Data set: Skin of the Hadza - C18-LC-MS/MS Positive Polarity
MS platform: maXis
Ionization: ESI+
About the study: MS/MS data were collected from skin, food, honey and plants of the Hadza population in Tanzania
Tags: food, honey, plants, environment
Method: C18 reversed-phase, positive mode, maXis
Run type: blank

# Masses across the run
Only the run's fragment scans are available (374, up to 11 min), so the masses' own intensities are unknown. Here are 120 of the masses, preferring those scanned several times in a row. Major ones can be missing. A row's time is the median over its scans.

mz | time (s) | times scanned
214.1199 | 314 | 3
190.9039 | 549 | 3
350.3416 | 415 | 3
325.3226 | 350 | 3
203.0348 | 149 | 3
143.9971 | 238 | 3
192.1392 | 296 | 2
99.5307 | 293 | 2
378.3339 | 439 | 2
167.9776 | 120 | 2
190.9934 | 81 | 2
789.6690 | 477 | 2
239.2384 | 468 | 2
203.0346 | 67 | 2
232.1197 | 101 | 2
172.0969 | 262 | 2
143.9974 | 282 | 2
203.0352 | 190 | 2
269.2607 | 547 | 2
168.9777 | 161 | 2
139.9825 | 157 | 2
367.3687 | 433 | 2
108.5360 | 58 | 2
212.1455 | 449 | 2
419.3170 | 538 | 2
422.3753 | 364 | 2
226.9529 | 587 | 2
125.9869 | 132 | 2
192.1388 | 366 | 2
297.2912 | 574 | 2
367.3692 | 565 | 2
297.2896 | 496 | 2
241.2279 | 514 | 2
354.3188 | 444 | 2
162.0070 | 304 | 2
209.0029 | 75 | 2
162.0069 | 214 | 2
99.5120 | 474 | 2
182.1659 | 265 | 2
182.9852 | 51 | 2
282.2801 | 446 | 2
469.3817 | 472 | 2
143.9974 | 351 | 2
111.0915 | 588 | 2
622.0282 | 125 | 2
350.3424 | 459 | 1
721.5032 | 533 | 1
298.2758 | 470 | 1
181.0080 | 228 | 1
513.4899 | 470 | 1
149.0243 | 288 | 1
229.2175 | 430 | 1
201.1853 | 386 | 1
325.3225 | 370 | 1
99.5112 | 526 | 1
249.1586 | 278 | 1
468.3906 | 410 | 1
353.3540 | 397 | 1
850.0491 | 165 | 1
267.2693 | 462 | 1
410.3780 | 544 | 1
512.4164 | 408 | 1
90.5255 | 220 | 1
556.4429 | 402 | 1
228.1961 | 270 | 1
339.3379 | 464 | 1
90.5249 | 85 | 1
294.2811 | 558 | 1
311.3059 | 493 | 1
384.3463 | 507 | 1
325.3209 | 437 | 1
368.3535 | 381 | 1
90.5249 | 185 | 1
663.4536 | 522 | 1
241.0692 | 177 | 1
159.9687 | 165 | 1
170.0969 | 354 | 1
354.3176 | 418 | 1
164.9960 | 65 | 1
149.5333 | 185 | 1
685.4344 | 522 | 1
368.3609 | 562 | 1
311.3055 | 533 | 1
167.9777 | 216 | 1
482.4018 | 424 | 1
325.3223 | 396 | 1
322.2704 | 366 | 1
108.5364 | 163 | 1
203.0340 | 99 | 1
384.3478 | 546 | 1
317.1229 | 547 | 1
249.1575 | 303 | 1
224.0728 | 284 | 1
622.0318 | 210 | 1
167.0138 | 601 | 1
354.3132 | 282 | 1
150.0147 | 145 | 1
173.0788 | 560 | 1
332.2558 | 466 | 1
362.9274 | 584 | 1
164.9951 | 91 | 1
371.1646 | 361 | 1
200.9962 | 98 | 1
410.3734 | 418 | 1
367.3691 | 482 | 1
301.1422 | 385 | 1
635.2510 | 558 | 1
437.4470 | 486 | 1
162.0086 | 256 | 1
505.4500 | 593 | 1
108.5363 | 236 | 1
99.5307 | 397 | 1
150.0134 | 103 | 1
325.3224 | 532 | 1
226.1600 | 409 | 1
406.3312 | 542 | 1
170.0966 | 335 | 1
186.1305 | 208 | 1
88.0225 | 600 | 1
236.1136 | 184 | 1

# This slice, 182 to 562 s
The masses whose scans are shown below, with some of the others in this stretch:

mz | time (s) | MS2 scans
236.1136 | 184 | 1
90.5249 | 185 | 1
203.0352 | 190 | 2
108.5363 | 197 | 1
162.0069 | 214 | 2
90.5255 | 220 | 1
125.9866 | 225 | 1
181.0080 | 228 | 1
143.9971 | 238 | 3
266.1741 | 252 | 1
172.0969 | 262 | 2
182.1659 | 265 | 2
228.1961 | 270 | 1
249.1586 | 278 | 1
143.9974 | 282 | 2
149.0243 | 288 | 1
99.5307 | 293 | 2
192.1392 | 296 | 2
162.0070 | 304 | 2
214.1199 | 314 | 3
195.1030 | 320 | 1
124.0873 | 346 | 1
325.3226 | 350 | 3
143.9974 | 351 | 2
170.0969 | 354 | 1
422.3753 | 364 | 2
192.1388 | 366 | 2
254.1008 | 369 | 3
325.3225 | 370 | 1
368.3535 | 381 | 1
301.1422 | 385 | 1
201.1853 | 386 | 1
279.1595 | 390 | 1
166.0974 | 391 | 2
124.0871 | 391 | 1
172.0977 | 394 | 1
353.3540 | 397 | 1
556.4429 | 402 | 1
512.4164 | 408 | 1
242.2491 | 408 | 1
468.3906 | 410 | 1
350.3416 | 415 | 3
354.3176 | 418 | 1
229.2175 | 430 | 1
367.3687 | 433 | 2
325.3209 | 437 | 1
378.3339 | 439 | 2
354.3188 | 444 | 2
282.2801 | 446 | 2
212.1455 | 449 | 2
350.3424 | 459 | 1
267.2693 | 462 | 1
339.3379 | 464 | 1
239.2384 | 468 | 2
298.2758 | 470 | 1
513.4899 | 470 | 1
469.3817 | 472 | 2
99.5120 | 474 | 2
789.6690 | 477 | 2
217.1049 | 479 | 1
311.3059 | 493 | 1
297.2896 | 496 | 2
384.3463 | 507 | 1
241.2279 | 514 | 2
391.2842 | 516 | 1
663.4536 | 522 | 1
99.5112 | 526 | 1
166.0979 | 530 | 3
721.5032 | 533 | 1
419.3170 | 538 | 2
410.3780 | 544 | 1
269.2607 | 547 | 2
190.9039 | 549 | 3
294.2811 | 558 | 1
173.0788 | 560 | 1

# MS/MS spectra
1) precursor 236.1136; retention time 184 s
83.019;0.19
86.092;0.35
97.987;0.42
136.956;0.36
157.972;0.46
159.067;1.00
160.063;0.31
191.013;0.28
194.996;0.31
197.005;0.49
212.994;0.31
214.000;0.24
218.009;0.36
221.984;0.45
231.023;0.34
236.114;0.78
Tentative composition C9H18NO6+. A better scan would help confirm this. Much of the strong signal is not assigned to this ion.

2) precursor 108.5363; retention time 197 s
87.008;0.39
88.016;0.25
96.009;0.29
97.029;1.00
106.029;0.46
No confident formula. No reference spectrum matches.

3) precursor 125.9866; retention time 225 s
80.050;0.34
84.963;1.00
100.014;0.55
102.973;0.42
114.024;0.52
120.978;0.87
Likely inorganic or metal-containing ion. Estimated probability 0.80.

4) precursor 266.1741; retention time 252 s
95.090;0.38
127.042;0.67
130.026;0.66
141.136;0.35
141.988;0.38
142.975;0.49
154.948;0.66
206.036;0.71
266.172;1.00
Composition C13H25NNaO3+; not identified further. Another ion of the same compound would help confirm this.

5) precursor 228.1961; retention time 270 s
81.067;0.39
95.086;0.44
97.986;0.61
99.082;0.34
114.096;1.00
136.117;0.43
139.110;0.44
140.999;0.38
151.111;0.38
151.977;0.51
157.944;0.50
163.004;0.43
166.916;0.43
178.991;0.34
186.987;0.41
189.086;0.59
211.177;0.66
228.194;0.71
Small ions: 99.082 C6H11O+, 95.086 C7H11+. No confident formula. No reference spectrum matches.

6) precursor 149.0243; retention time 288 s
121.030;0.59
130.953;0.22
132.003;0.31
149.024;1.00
Tentative composition C8H5O3+. Estimated probability 0.73.
Peak assignments:
- 121.030 C7H5O2+ (loss of CO)
- 149.024 C8H5O3+ (precursor)

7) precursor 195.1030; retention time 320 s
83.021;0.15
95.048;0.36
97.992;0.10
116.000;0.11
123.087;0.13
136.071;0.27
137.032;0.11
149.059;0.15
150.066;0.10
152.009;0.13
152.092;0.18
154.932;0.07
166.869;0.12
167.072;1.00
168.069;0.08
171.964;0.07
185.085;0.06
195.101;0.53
C11H15O3+; most likely C11H14O3 as [M+H]+. No structure assigned.

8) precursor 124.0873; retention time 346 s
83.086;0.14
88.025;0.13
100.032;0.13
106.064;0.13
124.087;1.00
Tentative composition C6H10N3+.

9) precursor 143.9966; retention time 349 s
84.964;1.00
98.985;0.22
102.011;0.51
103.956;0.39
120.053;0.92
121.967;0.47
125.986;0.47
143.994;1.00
Likely inorganic or metal-containing ion. A better scan would help confirm this. Estimated probability 0.54.

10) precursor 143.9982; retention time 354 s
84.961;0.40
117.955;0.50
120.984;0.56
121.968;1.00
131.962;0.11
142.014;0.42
Likely inorganic or metal-containing ion. A better scan would help confirm this. Estimated probability 0.60.

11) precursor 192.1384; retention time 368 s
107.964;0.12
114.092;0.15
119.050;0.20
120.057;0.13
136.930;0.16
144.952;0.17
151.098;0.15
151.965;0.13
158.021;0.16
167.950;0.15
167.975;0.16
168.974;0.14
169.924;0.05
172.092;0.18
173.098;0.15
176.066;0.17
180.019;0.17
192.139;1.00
C12H18NO+; most likely C12H17NO as [M+H]+. No structure assigned.

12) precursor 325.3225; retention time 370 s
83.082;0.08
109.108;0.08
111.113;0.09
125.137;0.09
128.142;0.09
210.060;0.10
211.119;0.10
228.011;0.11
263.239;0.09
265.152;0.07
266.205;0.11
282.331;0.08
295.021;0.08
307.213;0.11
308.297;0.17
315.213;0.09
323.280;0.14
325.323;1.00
Tentative composition C20H41N2O+.

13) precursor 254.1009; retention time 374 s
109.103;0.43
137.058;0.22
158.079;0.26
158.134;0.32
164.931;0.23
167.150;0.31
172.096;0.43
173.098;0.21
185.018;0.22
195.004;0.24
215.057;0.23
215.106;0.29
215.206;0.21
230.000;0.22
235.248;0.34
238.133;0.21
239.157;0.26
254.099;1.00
No confident formula. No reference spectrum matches.

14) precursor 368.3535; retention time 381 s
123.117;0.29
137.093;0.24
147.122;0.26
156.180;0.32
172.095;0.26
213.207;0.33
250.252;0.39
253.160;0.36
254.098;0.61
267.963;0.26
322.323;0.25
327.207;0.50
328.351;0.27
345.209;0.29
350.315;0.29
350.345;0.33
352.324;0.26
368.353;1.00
Tentative composition C23H46NO2+.

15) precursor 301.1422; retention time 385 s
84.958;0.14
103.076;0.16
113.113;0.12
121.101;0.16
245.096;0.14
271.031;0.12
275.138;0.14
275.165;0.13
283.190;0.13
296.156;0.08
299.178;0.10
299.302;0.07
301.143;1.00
Composition C16H22NaO4+; not identified further. Another ion of the same compound would help confirm this.

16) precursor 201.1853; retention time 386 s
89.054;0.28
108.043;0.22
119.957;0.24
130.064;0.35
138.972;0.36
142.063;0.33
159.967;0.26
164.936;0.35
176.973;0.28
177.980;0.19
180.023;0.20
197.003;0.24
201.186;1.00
Tentative composition C12H25O2+. A better scan would help confirm this. Much of the strong signal is not assigned to this ion.

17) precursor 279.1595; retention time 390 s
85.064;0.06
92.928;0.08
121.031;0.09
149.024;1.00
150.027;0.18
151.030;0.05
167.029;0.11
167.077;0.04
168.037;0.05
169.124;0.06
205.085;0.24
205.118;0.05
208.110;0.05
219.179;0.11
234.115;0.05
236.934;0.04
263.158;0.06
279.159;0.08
C16H23O4+; most likely C16H22O4 as [M+H]+. No structure assigned. A better scan would help confirm this. Estimated probability 0.93.
Peak assignments:
- 85.064 C5H9O+
- 149.024 C8H5O3+
- 169.124 C10H17O2+
- 205.085 C12H13O3+ (loss of C4H10O)
- 279.159 C16H23O4+ (precursor)

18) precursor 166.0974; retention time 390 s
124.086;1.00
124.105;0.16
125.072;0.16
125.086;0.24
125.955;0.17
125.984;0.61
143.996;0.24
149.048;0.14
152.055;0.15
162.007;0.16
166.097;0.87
Tentative composition C8H12N3O+. A better scan would help confirm this.

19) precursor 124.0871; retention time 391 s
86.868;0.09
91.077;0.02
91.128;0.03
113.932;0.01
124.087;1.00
C6H10N3+; most likely C6H9N3 as [M+H]+. No structure assigned.

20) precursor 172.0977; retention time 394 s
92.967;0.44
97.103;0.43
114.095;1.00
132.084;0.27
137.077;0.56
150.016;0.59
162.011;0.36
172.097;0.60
Tentative composition C8H14NO3+. A better scan would help confirm this. Much of the strong signal is not assigned to this ion.

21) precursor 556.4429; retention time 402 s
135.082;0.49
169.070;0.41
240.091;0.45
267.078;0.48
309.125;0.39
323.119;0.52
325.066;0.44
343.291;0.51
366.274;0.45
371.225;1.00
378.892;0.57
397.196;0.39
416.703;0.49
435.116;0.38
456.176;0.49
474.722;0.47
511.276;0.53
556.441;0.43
Tentative composition C28H62NO9+. A better scan would help confirm this. Much of the strong signal is not assigned to this ion.

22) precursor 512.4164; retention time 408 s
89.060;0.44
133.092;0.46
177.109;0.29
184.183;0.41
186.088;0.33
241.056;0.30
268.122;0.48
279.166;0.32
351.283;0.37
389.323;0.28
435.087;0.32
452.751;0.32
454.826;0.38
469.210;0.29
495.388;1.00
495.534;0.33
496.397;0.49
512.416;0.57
Mass differences fit NH3 to 495.388. Small ions: 89.060 C4H9O2+. No confident formula. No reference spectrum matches.

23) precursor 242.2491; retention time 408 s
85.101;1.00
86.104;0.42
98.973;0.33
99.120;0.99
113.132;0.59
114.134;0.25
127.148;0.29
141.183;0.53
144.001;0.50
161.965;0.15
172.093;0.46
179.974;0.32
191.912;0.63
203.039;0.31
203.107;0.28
Tentative composition C15H32NO+. Much of the strong signal is not assigned to this ion.

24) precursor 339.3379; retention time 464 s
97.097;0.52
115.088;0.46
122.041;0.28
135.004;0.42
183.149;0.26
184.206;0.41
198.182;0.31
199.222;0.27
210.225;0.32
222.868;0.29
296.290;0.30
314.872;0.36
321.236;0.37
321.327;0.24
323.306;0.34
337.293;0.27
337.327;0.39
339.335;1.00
Mass differences fit H2O to 321.327. Small ions: 115.088 C5H11N2O+. No confident formula. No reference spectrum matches.

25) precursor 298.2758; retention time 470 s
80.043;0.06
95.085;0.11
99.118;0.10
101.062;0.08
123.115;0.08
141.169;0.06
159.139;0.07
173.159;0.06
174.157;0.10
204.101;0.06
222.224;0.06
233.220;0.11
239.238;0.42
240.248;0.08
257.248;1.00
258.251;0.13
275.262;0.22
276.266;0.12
Tentative composition C18H36NO2+. Estimated probability 0.87.
Peak assignments:
- 95.085 C7H11+
- 99.118 C7H15+
- 159.139 C9H19O2+
- 239.238 C16H31O+ (loss of C2H5NO)
- 257.248 C16H33O2+ (loss of C2H3N)

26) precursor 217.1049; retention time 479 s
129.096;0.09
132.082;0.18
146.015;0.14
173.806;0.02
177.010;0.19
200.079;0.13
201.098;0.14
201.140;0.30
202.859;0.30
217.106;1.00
Mass differences fit NH3 to 200.079. No confident formula. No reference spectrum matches.

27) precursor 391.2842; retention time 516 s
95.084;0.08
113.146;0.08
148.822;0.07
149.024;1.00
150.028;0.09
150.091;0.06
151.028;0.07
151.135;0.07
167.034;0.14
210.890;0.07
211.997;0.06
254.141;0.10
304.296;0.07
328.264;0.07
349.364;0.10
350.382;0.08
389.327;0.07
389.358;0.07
Composition C24H39O4+; not identified further. Estimated probability 0.99. Likely class: Benzene and substituted derivatives.
Peak assignments:
- 149.024 C8H5O3+
- 167.034 C8H7O4+

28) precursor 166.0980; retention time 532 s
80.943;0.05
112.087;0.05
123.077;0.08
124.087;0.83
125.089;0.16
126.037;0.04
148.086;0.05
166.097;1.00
C8H12N3O+; most likely C8H11N3O as [M+H]+. No structure assigned. Estimated probability 0.96.
Peak assignments:
- 112.087 C5H10N3+ (loss of C3H2O)
- 124.087 C6H10N3+ (loss of C2H2O)
- 148.086 C8H10N3+ (loss of H2O)
- 166.097 C8H12N3O+ (precursor)
Possible structures for C8H11N3O [M+H]+ (probability):
- N-(4,6-dimethylpyrimidin-2-yl)acetamide, CC(=O)Nc1nc(C)cc(C)n1: 5%
- N-(2,5-dimethylpyrimidin-4-yl)acetamide, CC(=O)Nc1nc(C)ncc1C (in silico): 5%
- none of these: 90%

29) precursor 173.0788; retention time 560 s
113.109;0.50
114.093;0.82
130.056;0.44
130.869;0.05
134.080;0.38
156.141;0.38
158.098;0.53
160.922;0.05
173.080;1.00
No confident formula. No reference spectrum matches.

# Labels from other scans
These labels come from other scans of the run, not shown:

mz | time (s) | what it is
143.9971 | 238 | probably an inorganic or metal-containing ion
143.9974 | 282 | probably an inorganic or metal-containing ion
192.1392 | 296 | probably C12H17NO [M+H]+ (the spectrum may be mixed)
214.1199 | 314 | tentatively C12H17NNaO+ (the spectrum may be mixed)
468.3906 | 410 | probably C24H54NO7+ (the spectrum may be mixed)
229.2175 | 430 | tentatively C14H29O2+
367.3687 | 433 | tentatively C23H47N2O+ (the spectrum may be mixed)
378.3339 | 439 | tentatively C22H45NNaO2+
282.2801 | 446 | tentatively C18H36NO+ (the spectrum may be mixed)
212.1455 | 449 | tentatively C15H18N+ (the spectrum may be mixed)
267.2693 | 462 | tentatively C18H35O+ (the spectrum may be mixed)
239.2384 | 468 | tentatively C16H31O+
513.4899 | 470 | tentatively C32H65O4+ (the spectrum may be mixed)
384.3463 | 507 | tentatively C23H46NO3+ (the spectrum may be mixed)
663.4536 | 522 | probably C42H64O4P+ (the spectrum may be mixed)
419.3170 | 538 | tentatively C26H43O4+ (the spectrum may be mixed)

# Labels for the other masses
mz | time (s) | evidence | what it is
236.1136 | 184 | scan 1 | tentatively C9H18NO6+ (the spectrum may be mixed)
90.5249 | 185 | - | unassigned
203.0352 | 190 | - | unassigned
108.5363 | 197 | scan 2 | unassigned
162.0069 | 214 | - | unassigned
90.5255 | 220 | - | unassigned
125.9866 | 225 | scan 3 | probably an inorganic or metal-containing ion
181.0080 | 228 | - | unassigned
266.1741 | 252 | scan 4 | probably C13H25NNaO3+
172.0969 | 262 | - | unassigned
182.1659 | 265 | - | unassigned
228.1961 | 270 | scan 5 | unassigned
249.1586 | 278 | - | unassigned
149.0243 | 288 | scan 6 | tentatively C8H5O3+
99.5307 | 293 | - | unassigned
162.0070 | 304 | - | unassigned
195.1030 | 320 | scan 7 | probably C11H14O3 [M+H]+
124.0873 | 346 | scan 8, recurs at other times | tentatively C6H10N3+ (perhaps background, or a peak's tail)
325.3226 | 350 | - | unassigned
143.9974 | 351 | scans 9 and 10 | probably an inorganic or metal-containing ion
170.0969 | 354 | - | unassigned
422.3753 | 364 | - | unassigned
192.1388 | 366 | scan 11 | probably C12H17NO [M+H]+
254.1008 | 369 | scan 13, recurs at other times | unassigned (perhaps background, or a peak's tail)
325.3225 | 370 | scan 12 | tentatively C20H41N2O+
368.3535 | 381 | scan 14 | tentatively C23H46NO2+
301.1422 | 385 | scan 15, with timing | probably [M+Na]+ of the molecule that gives 279.1595 (C16H22O4)
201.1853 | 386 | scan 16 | tentatively C12H25O2+ (the spectrum may be mixed)
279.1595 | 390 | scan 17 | probably C16H22O4 [M+H]+
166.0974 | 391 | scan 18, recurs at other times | tentatively C8H12N3O+ (perhaps background, or a peak's tail)
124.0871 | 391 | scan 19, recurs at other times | probably C6H9N3 [M+H]+ (perhaps background, or a peak's tail)
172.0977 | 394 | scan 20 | tentatively C8H14NO3+ (the spectrum may be mixed)
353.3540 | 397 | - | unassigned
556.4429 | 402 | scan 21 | tentatively C28H62NO9+ (the spectrum may be mixed)
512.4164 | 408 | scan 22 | unassigned
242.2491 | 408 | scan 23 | tentatively C15H32NO+ (the spectrum may be mixed)
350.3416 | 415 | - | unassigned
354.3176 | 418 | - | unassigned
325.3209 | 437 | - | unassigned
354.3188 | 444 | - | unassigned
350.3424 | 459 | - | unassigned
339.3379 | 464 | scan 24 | unassigned
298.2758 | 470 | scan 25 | tentatively C18H36NO2+
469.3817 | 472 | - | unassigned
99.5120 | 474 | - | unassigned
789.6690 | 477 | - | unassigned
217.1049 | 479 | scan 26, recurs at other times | unassigned (perhaps background, or a peak's tail)
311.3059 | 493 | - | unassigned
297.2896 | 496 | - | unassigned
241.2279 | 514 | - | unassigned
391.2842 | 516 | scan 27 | C24H39O4+
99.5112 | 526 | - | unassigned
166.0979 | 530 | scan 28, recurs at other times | probably C8H11N3O [M+H]+ (perhaps background, or a peak's tail)
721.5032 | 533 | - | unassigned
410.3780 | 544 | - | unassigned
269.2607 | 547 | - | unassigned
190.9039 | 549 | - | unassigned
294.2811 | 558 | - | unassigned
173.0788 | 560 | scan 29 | unassigned

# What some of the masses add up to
- At 390 s, 2 masses probably come from one molecule, C16H22O4: 279.1595 [M+H]+ and 301.1422 [M+Na]+.